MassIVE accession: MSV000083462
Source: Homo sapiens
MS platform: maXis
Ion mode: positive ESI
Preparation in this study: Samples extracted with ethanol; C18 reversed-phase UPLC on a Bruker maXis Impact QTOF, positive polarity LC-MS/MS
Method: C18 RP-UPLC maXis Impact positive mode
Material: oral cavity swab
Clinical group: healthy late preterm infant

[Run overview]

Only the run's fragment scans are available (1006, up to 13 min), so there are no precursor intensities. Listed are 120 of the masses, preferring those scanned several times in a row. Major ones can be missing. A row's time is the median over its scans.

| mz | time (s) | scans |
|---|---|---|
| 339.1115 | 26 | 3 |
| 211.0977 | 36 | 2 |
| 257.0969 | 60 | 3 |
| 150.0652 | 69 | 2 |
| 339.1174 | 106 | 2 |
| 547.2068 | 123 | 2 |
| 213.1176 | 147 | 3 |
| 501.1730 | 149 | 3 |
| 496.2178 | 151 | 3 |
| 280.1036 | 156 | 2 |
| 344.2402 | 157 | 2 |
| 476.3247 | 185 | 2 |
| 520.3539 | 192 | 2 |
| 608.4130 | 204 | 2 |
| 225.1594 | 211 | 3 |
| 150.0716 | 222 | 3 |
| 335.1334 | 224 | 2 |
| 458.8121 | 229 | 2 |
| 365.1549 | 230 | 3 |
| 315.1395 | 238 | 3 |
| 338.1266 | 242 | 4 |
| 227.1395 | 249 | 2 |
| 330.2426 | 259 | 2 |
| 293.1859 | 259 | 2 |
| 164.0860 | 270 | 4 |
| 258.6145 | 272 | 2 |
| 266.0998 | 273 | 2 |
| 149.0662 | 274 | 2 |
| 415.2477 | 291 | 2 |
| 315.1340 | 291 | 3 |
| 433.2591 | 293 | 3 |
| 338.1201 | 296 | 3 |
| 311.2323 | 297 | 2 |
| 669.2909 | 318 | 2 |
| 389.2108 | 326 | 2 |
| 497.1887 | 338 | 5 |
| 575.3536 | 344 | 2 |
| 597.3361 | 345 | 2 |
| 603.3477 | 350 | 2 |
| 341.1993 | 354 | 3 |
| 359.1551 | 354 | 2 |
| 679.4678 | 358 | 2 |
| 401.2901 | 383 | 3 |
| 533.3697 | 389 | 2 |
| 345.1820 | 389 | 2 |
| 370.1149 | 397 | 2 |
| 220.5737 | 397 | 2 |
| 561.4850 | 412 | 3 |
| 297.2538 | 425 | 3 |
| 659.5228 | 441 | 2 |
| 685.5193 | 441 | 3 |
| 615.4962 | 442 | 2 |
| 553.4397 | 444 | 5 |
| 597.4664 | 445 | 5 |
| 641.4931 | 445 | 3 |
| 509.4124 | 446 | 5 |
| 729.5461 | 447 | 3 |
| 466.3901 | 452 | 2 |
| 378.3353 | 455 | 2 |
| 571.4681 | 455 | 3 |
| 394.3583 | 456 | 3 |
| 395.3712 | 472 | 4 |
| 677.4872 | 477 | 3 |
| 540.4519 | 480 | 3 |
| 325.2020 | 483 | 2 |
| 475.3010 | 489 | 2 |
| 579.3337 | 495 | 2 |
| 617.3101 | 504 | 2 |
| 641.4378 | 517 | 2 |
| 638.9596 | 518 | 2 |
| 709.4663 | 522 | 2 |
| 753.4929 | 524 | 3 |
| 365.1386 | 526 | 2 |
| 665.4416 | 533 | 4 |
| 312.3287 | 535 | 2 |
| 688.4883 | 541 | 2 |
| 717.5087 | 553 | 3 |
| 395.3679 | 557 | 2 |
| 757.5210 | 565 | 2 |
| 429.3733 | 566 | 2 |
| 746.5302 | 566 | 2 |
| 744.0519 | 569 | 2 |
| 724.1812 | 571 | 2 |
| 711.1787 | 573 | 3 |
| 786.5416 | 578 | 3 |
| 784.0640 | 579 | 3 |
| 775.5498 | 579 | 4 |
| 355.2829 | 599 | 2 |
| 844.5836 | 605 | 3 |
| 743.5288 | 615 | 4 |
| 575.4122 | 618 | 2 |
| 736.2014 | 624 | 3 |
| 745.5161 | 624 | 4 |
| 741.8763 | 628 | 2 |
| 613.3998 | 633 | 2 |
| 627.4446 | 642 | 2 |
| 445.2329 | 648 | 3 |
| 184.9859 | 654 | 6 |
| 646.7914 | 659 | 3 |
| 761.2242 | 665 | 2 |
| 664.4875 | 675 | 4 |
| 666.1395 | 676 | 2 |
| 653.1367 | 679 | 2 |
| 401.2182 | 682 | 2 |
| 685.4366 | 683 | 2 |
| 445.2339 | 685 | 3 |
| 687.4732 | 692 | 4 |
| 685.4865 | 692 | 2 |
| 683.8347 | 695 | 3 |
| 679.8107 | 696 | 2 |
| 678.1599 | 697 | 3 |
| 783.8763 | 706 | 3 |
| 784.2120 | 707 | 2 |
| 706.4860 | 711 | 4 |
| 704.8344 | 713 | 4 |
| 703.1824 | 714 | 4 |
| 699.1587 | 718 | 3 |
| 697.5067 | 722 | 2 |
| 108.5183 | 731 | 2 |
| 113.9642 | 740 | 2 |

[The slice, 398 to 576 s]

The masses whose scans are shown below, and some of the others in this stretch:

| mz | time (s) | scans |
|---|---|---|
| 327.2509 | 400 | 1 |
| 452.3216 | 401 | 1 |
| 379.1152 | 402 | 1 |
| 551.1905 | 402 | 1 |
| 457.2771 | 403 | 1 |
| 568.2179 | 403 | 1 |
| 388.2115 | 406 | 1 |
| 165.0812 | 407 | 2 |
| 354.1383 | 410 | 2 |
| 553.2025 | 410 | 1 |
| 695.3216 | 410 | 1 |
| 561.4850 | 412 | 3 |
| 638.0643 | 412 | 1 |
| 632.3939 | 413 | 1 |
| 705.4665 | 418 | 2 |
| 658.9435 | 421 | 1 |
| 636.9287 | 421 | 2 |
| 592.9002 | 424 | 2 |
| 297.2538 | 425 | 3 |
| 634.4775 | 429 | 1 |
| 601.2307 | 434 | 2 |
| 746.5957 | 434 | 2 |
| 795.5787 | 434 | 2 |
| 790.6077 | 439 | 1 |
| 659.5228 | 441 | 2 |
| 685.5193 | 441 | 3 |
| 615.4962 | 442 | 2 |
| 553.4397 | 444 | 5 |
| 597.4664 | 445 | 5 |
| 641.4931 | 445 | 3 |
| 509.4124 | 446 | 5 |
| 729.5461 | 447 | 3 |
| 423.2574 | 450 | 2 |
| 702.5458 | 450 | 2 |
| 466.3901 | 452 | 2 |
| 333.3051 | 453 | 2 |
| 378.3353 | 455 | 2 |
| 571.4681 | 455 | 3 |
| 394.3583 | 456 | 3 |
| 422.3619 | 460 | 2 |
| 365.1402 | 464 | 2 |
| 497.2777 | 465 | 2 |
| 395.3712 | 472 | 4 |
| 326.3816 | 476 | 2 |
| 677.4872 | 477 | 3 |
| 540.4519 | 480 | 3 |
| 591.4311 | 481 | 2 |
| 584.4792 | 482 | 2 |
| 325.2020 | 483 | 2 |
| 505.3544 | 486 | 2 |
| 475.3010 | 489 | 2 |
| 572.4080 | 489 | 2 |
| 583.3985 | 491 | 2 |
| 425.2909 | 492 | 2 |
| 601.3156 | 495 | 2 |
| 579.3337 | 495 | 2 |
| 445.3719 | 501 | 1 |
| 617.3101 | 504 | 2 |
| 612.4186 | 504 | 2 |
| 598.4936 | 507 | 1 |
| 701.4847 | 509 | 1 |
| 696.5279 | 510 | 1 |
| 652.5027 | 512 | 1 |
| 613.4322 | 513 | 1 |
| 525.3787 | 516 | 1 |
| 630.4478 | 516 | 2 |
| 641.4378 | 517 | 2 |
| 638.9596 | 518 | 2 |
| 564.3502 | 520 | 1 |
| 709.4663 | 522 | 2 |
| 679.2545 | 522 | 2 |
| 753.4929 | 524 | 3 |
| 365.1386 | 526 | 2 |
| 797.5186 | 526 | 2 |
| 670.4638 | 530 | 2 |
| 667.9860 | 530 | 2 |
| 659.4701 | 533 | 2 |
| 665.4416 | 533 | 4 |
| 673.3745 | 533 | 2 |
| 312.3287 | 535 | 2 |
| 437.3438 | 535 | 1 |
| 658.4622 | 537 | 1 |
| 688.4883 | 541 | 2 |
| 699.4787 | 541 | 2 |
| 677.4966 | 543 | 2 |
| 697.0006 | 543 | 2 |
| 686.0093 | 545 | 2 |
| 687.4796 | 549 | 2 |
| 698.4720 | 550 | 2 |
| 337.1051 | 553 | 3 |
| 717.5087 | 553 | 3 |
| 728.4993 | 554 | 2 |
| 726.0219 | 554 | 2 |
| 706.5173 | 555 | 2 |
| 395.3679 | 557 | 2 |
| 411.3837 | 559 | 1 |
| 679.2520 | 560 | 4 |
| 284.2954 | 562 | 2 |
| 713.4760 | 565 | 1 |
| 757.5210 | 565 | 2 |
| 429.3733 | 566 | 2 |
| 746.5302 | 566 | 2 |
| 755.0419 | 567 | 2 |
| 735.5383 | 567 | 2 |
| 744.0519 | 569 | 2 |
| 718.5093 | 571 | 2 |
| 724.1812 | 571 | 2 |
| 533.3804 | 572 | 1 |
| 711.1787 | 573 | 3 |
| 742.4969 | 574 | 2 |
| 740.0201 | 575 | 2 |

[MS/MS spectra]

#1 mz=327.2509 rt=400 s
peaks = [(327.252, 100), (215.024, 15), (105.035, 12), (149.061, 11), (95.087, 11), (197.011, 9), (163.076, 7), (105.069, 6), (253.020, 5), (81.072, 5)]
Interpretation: Tentative composition C19H35O4+. This spectrum alone may not be enough to confirm it. Estimated probability 0.59.
Annotated peaks:
- 81.072 C6H9+
- 95.087 C7H11+
- 105.035 C7H5O+
- 105.069 C8H9+
- 149.061 C9H9O2+
- 163.076 C10H11O2+
- 327.252 C19H35O4+ precursor

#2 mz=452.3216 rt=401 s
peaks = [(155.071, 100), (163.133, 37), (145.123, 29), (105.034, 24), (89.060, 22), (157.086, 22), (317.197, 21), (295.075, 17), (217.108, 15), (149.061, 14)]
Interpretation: [M+NH4]+ of C22H42O8; best candidate, uncertain: Bis[2-(2-butoxyethoxy)ethyl] hexandioate, CCCCOCCOCCOC(=O)CCCCC(=O)OCCOCCOCCCC. Estimated probability 0.66.
Candidates for C22H42O8 [M+NH4]+, with the chance of each:
- 66% Bis[2-(2-butoxyethoxy)ethyl] hexandioate, CCCCOCCOCCOC(=O)CCCCC(=O)OCCOCCOCCCC
- 5% bis[2-[2-(2-methylpropoxy)ethoxy]ethyl] hexanedioate, CC(C)COCCOCCOC(=O)CCCCC(=O)OCCOCCOCC(C)C
- 29% none of these
Annotated peaks:
- 89.060 C4H9O2+
- 105.034 C7H5O+
- 145.123 C8H17O2+
- 149.061 C9H9O2+
- 155.071 C8H11O3+
- 157.086 C8H13O3+
- 163.133 C8H19O3+
- 217.108 C10H17O5+

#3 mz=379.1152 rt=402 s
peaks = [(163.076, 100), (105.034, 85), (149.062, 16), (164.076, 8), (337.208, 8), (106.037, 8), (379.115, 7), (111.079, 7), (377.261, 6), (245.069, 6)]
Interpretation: C20H20NaO6+; most likely C20H20O6 as [M+Na]+. No structure assigned. Estimated probability 0.78. Class: Benzene and substituted derivatives.
Candidates for C20H20O6 [M+Na]+, with the chance of each:
- 6% CC(COC(=O)C(C)OC(=O)c1ccccc1)OC(=O)c1ccccc1 (in silico)
- 4% CC(COC(=O)c1ccccc1)OC(=O)C(C)OC(=O)c1ccccc1 (in silico)
- 90% none of these
Annotated peaks:
- 105.034 C7H5O+
- 163.076 C10H11O2+
- 379.115 C20H20NaO6+ precursor

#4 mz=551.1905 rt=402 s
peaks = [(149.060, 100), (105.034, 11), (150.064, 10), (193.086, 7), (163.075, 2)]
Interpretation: Tentative composition C30H31O10+. A better scan would help confirm this. Estimated probability 0.82.
Annotated peaks:
- 105.034 C7H5O+
- 149.060 C9H9O2+
- 193.086 C11H13O3+

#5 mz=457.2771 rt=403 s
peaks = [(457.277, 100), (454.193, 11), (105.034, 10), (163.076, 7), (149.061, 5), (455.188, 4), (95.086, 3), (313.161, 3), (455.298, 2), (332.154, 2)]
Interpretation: Comes out with scan 2, and the two masses fit one molecule, C22H42O8, as [M+NH4]+ there and [M+Na]+ here. That would make the ion C22H42NaO8+.
Candidates for C22H42O8 [M+Na]+, with the chance of each:
- 36% Bis[2-(2-butoxyethoxy)ethyl] hexandioate, CCCCOCCOCCOC(=O)CCCCC(=O)OCCOCCOCCCC
- 6% bis[2-(2-butoxyethoxy)ethyl] 3-methylpentanedioate, CCCCOCCOCCOC(=O)CC(C)CC(=O)OCCOCCOCCCC
- 5% bis[2-(2-butoxyethoxy)ethyl] 2,3-dimethylbutanedioate, CCCCOCCOCCOC(=O)C(C)C(C)C(=O)OCCOCCOCCCC
- 53% none of these
Annotated peaks:
- 95.086 C7H11+
- 105.034 C7H5O+
- 149.061 C9H9O2+
- 163.076 C10H11O2+
- 313.161 C14H26NaO6+ (C8H16O2 lost)
- 457.277 C22H42NaO8+ precursor

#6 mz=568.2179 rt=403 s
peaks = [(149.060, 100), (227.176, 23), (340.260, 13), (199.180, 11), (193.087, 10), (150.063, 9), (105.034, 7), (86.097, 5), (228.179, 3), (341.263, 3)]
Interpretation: C30H34NO10+; most likely C30H30O10 as [M+NH4]+. No structure assigned. Estimated probability 0.90. Class: Benzene and substituted derivatives. A better scan would help confirm this.
Candidates for C30H30O10 [M+NH4]+, with the chance of each:
- 12% O=C(OCCOCCOC(=O)c1ccccc1C(=O)OCCOCCOC(=O)c1ccccc1)c1ccccc1 (in silico)
- 5% O=C(OCCOCCOC(=O)c1ccc(C(=O)OCCOCCOC(=O)c2ccccc2)cc1)c1ccccc1 (in silico)
- 83% none of these
Annotated peaks:
- 105.034 C7H5O+
- 149.060 C9H9O2+
- 193.087 C11H13O3+

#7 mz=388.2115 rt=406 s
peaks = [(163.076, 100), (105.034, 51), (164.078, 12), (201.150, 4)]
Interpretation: Tentative composition C22H30NO5+. Estimated probability 0.90.
Annotated peaks:
- 105.034 C7H5O+
- 163.076 C10H11O2+
- 201.150 C11H21O3+ (C11H9NO2 lost)

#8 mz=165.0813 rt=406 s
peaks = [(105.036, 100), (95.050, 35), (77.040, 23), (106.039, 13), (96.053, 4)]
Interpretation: Tentative composition C10H11O2+. The selected precursor is its M+2 isotope peak. Estimated probability 0.59.

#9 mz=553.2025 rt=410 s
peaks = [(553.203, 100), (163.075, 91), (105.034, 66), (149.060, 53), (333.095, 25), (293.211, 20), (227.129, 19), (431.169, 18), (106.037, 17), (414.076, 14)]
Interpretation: Tentative composition C28H34NaO10+. A better scan would help confirm this. Estimated probability 0.74.
Candidates for C28H34O10 [M+Na]+, with the chance of each:
- 26% bis[2-(2-benzoyloxyethoxy)ethyl] hexanedioate, O=C(CCCCC(=O)OCCOCCOC(=O)c1ccccc1)OCCOCCOC(=O)c1ccccc1
- 74% none of these
Annotated peaks:
- 105.034 C7H5O+
- 149.060 C9H9O2+
- 227.129 C12H19O4+
- 553.203 C28H34NaO10+ precursor

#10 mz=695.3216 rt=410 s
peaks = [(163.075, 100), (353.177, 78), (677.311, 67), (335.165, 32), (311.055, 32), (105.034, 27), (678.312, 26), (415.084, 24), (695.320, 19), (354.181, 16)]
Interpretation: Neutral losses: H2O to 677.311. Ranked ion formulas (unconfirmed): C42H47O9+, score 0.73; C37H47N2O11+, score 0.09. Top candidate: [M+H]+ of C42H46O9. Under C42H47O9+: peaks explained: 677.311 C42H45O8+, 415.084 C24H15O7+, 353.177 C22H25O4+, 335.165 C22H23O3+, 311.055 C17H11O6+, 163.075 C10H11O2+, 105.034 C7H5O+.

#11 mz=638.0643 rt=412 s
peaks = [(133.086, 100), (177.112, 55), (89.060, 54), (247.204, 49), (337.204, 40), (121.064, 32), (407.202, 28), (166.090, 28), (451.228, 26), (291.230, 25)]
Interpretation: Small ions: 89.060 C4H9O2+. Commonly read as 89.060 (polyethylene glycol unit), though other structures fit.

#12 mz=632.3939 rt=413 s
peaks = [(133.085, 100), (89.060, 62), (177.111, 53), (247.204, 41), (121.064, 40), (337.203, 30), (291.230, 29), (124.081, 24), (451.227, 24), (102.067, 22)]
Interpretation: Small ions: 89.060 C4H9O2+. Commonly read as 89.060 (polyethylene glycol unit), though other structures fit.

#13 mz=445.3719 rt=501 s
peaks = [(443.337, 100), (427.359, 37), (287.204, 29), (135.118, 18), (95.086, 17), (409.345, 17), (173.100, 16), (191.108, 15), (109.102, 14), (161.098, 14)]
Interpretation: C29H49O3+; most likely C29H48O3 as [M+H]+. No structure assigned. Estimated probability 0.71. Class: Steroids and steroid derivatives. A better scan would help confirm this.
Annotated peaks:
- 95.086 C7H11+
- 109.102 C8H13+
- 135.118 C10H15+
- 191.108 C12H15O2+
- 287.204 C19H27O2+ (C10H22O lost)
- 409.345 C29H45O+ (2 H2O lost)
- 427.359 C29H47O2+ (H2O lost)

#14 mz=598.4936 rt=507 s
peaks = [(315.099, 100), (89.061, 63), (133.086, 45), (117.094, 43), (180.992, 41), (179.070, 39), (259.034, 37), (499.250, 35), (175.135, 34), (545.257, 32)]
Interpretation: Small ions: 89.061 C4H9O2+. Commonly read as 89.061 (polyethylene glycol unit), though other structures fit.

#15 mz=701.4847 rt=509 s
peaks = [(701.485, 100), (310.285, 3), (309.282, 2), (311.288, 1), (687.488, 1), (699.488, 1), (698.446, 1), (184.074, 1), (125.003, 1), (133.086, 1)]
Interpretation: Tentatively CCCCCCCCC=CCCCCCCCC(=O)OCCOCCOCCOCCOCCOCCOCCOCCOCCO or a related isomer (C36H70O11, [M+Na]+). A better scan would help confirm this. Estimated probability 0.56.
Annotated peaks:
- 133.086 C6H13O3+
- 309.282 C20H37O2+
- 701.485 C36H70NaO11+ precursor

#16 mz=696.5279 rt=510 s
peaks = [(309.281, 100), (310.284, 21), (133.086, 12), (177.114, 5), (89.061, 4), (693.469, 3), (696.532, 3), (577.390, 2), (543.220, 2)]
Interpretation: Comes out with scan 15, and the two masses fit one molecule, C36H70O11, as [M+Na]+ there and [M+NH4]+ here. Tentatively CCCCCCCCC=CCCCCCCCC(=O)OCCOCCOCCOCCOCCOCCOCCOCCOCCO or a related isomer (C36H70O11, [M+NH4]+). Estimated probability 0.54.
Annotated peaks:
- 89.061 C4H9O2+
- 133.086 C6H13O3+
- 309.281 C20H37O2+
- 696.532 C36H74NO11+ precursor

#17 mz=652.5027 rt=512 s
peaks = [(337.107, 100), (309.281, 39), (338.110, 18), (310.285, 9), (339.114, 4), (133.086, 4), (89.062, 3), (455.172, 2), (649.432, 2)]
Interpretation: Composition C34H70NO10+; not identified further.

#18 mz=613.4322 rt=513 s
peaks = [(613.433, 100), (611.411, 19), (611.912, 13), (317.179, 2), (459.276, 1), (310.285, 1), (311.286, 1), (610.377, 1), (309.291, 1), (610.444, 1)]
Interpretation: Composition C32H62NaO9+; not identified further. Another ion of the same compound would help confirm this.

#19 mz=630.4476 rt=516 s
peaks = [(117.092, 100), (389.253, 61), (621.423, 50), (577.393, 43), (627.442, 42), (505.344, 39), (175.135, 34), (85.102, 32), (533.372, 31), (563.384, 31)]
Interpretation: Small ions: 85.102 C6H13+.

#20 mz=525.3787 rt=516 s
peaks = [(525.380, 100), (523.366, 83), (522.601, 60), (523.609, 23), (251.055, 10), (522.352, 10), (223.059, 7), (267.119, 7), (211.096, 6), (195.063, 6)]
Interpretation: Tentative composition C28H54NaO7+. A better scan would help confirm this.

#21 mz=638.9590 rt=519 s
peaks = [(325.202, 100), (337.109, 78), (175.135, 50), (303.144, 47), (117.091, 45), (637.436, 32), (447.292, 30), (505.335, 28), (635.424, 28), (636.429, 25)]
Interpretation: Not annotated.

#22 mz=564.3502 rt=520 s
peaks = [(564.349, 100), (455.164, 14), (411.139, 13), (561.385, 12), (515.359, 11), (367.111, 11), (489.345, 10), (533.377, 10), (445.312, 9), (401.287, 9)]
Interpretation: No annotation.

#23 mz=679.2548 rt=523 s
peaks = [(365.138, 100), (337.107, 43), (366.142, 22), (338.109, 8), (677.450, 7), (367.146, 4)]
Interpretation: Ranked ion formulas (unconfirmed): C40H39O10+, score 0.18; C33H43O15+, score 0.14.

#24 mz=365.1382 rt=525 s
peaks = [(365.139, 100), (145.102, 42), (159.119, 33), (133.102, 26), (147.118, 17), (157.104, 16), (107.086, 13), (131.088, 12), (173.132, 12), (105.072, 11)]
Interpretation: Tentative composition C22H21O5+. Estimated probability 0.64.
Annotated peaks:
- 105.072 C8H9+
- 107.086 C8H11+
- 133.102 C10H13+
- 145.102 C11H13+
- 147.118 C11H15+
- 159.119 C12H15+
- 365.139 C22H21O5+ precursor

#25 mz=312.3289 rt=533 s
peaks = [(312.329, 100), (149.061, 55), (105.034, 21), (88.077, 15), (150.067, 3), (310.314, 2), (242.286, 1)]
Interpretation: Composition C20H42NO+; not identified further. A better scan would help confirm this.

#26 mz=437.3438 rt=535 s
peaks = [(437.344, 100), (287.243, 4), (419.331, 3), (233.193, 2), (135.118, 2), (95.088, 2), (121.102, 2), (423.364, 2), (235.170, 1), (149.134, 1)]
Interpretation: Tentative composition C30H45O2+. Estimated probability 0.76.
Annotated peaks:
- 121.102 C9H13+
- 135.118 C10H15+
- 149.134 C11H17+
- 233.193 C16H25O+
- 235.170 C15H23O2+
- 419.331 C30H43O+ (H2O lost)
- 437.344 C30H45O2+ precursor

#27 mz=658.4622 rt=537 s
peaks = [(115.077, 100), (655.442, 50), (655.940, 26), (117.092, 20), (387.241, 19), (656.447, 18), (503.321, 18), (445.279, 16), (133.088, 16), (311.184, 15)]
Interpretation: Unknown.

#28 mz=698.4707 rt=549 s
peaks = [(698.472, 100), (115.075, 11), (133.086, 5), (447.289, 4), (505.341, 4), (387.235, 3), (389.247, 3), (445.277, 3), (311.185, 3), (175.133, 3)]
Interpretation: Tentative composition C38H69NO8P+. A better scan would help confirm this. Estimated probability 0.73.
Annotated peaks:
- 115.075 C6H11O2+
- 175.133 C9H19O3+
- 311.185 C17H27O5+
- 389.247 C20H38O5P+
- 447.289 C23H44O6P+
- 698.472 C38H69NO8P+ precursor

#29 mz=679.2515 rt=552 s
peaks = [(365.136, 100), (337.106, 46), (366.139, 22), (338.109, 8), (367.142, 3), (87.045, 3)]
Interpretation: Ranked ion formulas (unconfirmed): C40H39O10+, score 0.10.

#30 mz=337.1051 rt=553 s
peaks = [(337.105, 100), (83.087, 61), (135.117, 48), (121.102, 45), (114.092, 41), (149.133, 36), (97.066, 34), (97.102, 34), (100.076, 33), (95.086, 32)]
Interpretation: Tentative composition C18H18NaO5+. A better scan would help confirm this. Estimated probability 0.83.
Annotated peaks:
- 83.087 C6H11+
- 95.086 C7H11+
- 97.066 C6H9O+
- 97.102 C7H13+
- 121.102 C9H13+
- 135.117 C10H15+
- 337.105 C18H18NaO5+ precursor

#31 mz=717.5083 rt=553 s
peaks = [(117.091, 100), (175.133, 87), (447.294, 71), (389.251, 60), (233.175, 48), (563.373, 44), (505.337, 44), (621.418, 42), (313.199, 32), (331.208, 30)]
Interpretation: Ranked ion formulas (unconfirmed): C46H69O6+, score 0.22; C38H73N2O8S+, score 0.08.

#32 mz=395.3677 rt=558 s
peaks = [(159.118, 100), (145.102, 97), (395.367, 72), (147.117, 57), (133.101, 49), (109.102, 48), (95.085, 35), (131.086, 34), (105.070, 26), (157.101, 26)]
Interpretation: C29H47+; most likely C29H50O2 as [M+H-2H2O]+. No structure assigned. Estimated probability 0.90. Class: Steroids and steroid derivatives.
Annotated peaks:
- 95.085 C7H11+
- 105.070 C8H9+
- 109.102 C8H13+
- 131.086 C10H11+
- 133.101 C10H13+
- 145.102 C11H13+
- 147.117 C11H15+
- 157.101 C12H13+
- 159.118 C12H15+
- 395.367 C29H47+ precursor

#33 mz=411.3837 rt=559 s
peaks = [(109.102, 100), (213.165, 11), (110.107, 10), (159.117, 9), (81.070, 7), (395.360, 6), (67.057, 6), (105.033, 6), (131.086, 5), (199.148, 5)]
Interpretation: C26H51O3+; most likely C26H50O3 as [M+H]+. No structure assigned. A better scan would help confirm this. Estimated probability 0.88.
Annotated peaks:
- 81.070 C6H9+
- 109.102 C8H13+
- 131.086 C10H11+
- 159.117 C12H15+

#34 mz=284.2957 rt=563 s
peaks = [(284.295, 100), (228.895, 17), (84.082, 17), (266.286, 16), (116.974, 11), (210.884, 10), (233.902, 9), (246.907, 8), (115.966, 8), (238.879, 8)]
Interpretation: C18H38NO+; most likely C18H37NO as [M+H]+. No structure assigned.

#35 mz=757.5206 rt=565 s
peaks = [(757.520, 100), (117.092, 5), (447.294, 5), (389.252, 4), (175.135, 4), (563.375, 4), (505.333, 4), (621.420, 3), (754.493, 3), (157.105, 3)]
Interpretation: Tentative composition C42H75N2NaO6P+. Another ion of the same compound would help confirm this. Estimated probability 0.84.
Annotated peaks:
- 117.092 C6H13O2+
- 757.520 C42H75N2NaO6P+ precursor

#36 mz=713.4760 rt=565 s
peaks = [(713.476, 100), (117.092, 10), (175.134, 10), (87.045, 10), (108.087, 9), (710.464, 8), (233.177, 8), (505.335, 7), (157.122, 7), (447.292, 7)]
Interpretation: Small ions: 87.045 C4H7O2+.

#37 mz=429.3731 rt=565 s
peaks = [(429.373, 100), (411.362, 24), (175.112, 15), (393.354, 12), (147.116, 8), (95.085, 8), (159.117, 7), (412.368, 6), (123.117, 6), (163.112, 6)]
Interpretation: Tentatively CCC(CCC(C)C1CCC2C3C(=O)C=C4CC(O)CCC4(C)C3CCC12C)C(C)C or a related isomer (C29H48O2, [M+H]+). Estimated probability 0.51. Class: Steroids and steroid derivatives.
Candidates for C29H48O2 [M+H]+, with the chance of each:
- 35% CCC(CCC(C)C1CCC2C3C(=O)C=C4CC(O)CCC4(C)C3CCC12C)C(C)C
- 7% CCC(CCC(C)C1CCC2C3C(C=O)=C4CC(O)CCC4(C)C3CCC12C)C(C)C
- 5% Stigmastane-3,6-dione, CCC(CCC(C)C1CCC2C3CC(=O)C4CC(=O)CCC4(C)C3CCC12C)C(C)C
- 53% none of these
Annotated peaks:
- 95.085 C7H11+
- 123.117 C9H15+
- 147.116 C11H15+
- 159.117 C12H15+
- 163.112 C11H15O+
- 175.112 C12H15O+
- 393.354 C29H45+ (2 H2O lost)
- 411.362 C29H47O+ (H2O lost)
- 429.373 C29H49O2+ precursor

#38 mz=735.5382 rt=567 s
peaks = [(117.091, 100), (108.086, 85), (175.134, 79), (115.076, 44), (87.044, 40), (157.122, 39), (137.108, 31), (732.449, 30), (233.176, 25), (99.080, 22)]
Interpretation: Tentative composition C42H76N2O6P+. A better scan would help confirm this. Estimated probability 0.77.
Annotated peaks:
- 87.044 C4H7O2+
- 99.080 C6H11O+
- 115.076 C6H11O2+
- 117.091 C6H13O2+
- 157.122 C9H17O2+
- 175.134 C9H19O3+

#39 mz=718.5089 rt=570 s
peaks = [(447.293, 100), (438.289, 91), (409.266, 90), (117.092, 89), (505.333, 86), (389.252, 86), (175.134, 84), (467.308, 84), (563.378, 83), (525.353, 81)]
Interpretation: Tentative composition C42H73NO6P+. Another ion of the same compound would help confirm this. Estimated probability 0.58.
Annotated peaks:
- 117.092 C6H13O2+
- 175.134 C9H19O3+
- 389.252 C27H33O2+

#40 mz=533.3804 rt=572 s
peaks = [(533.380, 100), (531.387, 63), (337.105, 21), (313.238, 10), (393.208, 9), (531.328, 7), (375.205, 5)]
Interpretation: Tentative composition C30H54NaO6+. Another ion of the same compound would help confirm this.

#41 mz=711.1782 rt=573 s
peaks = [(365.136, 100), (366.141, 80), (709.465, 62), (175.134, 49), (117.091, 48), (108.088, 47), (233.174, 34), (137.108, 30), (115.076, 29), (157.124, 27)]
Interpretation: Small ions: 137.108 C8H13N2+.

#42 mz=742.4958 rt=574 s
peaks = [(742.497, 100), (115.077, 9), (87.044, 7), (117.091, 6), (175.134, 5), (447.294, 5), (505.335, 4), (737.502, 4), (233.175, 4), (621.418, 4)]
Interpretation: Small ions: 87.044 C4H7O2+.

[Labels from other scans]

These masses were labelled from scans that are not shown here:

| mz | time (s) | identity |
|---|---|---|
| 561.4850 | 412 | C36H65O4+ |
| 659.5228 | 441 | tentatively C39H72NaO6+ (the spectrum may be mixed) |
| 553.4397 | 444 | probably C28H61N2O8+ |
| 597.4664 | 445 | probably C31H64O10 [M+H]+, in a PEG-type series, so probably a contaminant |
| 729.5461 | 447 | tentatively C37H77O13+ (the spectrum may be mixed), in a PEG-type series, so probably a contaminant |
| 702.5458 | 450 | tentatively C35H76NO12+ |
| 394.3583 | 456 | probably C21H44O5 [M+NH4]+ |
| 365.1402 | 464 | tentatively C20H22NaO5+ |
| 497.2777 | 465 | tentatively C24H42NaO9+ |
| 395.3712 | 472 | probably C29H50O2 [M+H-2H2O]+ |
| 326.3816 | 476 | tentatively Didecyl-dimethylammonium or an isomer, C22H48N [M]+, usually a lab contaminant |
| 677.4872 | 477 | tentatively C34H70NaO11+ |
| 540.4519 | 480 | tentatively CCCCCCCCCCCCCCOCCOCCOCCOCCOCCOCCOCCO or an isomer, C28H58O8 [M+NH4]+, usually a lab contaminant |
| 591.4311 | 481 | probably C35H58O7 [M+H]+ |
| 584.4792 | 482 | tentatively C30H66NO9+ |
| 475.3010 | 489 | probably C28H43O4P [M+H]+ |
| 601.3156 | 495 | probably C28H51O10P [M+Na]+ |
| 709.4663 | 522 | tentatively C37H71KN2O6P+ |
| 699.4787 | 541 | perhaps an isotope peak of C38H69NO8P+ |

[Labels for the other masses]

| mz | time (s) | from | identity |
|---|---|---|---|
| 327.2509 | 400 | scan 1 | tentatively C19H35O4+ |
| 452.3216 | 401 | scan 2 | tentatively Bis[2-(2-butoxyethoxy)ethyl] hexandioate, C22H42O8 [M+NH4]+, usually a lab contaminant |
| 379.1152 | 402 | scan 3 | probably C20H20O6 [M+Na]+ |
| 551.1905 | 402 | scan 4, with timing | probably [M+H]+ of the molecule that gives 568.2179 (C30H30O10) |
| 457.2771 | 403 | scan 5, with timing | probably [M+Na]+ of the molecule that gives 452.3216 (tentatively Bis[2-(2-butoxyethoxy)ethyl] hexandioate), usually a lab contaminant |
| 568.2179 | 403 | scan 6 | probably C30H30O10 [M+NH4]+ |
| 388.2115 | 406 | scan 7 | tentatively C22H30NO5+ |
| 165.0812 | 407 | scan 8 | perhaps an isotope peak of C10H11O2+ |
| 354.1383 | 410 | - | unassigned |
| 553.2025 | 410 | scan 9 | tentatively C28H34NaO10+ |
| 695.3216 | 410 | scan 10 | unassigned |
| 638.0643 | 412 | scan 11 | unassigned |
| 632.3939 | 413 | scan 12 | unassigned |
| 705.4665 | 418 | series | probably a PEG-type polymer or detergent, in a series 44.026 Da apart in neutral mass |
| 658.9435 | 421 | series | probably a PEG-type polymer or detergent, in a series 44.026 Da apart in neutral mass |
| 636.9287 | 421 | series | probably a PEG-type polymer or detergent, in a series 44.026 Da apart in neutral mass |
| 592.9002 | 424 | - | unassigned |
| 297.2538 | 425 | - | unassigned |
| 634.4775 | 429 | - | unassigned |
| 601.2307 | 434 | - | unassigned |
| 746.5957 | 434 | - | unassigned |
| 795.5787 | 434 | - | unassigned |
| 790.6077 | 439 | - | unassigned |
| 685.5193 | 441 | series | probably a PEG-type polymer or detergent, in a series 44.026 Da apart in neutral mass |
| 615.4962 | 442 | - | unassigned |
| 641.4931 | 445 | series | probably a PEG-type polymer or detergent, in a series 44.026 Da apart in neutral mass |
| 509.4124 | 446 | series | probably a PEG-type polymer or detergent, in a series 44.026 Da apart in neutral mass |
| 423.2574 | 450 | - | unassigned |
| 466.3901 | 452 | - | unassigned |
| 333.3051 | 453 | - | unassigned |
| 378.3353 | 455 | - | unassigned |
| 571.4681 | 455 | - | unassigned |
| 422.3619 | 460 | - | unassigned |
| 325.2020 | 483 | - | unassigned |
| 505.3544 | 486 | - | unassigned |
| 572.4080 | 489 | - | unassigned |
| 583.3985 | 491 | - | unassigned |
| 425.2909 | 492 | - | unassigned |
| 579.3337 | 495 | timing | probably [M+H]+ of the molecule that gives 601.3156 (C28H51O10P) |
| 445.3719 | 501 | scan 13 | probably C29H48O3 [M+H]+ |
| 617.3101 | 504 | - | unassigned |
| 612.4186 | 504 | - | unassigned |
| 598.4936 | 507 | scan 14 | unassigned |
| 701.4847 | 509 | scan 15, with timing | probably [M+Na]+ of the molecule that gives 696.5279 (C36H70O11), usually a lab contaminant |
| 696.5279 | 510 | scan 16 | tentatively CCCCCCCCC=CCCCCCCCC(=O)OCCOCCOCCOCCOCCOCCOCCOCCOCCO or an isomer, C36H70O11 [M+NH4]+, usually a lab contaminant |
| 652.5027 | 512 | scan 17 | probably C34H70NO10+ |
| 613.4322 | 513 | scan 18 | probably C32H62NaO9+ |
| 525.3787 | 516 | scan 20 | tentatively C28H54NaO7+ |
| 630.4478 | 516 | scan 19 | unassigned |
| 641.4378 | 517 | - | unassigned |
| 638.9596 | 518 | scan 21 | unassigned |
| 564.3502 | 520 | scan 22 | unassigned |
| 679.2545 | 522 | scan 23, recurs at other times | unassigned (perhaps background, or a peak's tail) |
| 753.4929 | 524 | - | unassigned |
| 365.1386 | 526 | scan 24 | tentatively C22H21O5+ |
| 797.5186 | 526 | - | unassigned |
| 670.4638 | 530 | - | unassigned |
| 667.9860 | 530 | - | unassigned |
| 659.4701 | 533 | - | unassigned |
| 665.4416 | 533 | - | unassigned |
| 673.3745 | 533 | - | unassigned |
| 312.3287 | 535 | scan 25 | probably C20H42NO+ |
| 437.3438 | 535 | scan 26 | tentatively C30H45O2+ |
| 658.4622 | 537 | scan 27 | unassigned |
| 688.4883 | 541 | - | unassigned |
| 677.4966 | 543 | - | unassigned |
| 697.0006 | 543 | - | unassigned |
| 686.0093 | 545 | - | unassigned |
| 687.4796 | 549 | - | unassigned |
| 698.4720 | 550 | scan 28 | tentatively C38H69NO8P+ |
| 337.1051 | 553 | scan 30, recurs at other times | tentatively C18H18NaO5+ (perhaps background, or a peak's tail) |
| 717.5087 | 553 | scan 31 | unassigned |
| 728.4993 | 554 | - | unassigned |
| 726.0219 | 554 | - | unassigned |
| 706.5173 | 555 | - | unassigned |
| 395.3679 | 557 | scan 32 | probably C29H50O2 [M+H-2H2O]+ |
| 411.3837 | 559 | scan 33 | probably C26H50O3 [M+H]+ |
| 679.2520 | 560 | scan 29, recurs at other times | unassigned (perhaps background, or a peak's tail) |
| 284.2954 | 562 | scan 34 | probably C18H37NO [M+H]+ |
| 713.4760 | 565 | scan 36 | unassigned |
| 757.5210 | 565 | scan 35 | tentatively C42H75N2NaO6P+ |
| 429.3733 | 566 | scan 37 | tentatively CCC(CCC(C)C1CCC2C3C(=O)C=C4CC(O)CCC4(C)C3CCC12C)C(C)C or an isomer, C29H48O2 [M+H]+ |
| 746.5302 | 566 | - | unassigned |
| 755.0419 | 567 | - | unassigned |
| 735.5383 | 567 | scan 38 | tentatively C42H76N2O6P+ |
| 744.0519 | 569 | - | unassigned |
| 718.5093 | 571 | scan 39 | tentatively C42H73NO6P+ |
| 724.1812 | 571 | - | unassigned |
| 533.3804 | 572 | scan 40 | tentatively C30H54NaO6+ |
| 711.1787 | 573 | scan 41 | unassigned |
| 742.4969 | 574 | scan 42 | unassigned |
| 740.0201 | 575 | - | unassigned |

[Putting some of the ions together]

- At 401 s, 2 masses probably come from one molecule, tentatively Bis[2-(2-butoxyethoxy)ethyl] hexandioate (C22H42O8), usually a lab contaminant: 452.3216 [M+NH4]+ and 457.2771 [M+Na]+.
- At 403 s, 2 masses probably come from one molecule, C30H30O10: 568.2179 [M+NH4]+ and 551.1905 [M+H]+.
- At 495 s, 2 masses probably come from one molecule, C28H51O10P: 601.3156 [M+Na]+ and 579.3337 [M+H]+.
- At 510 s, 2 masses probably come from one molecule, tentatively CCCCCCCCC=CCCCCCCCC(=O)OCCOCCOCCOCCOCCOCCOCCOCCOCCO or an isomer (C36H70O11), usually a lab contaminant: 696.5279 [M+NH4]+ and 701.4847 [M+Na]+.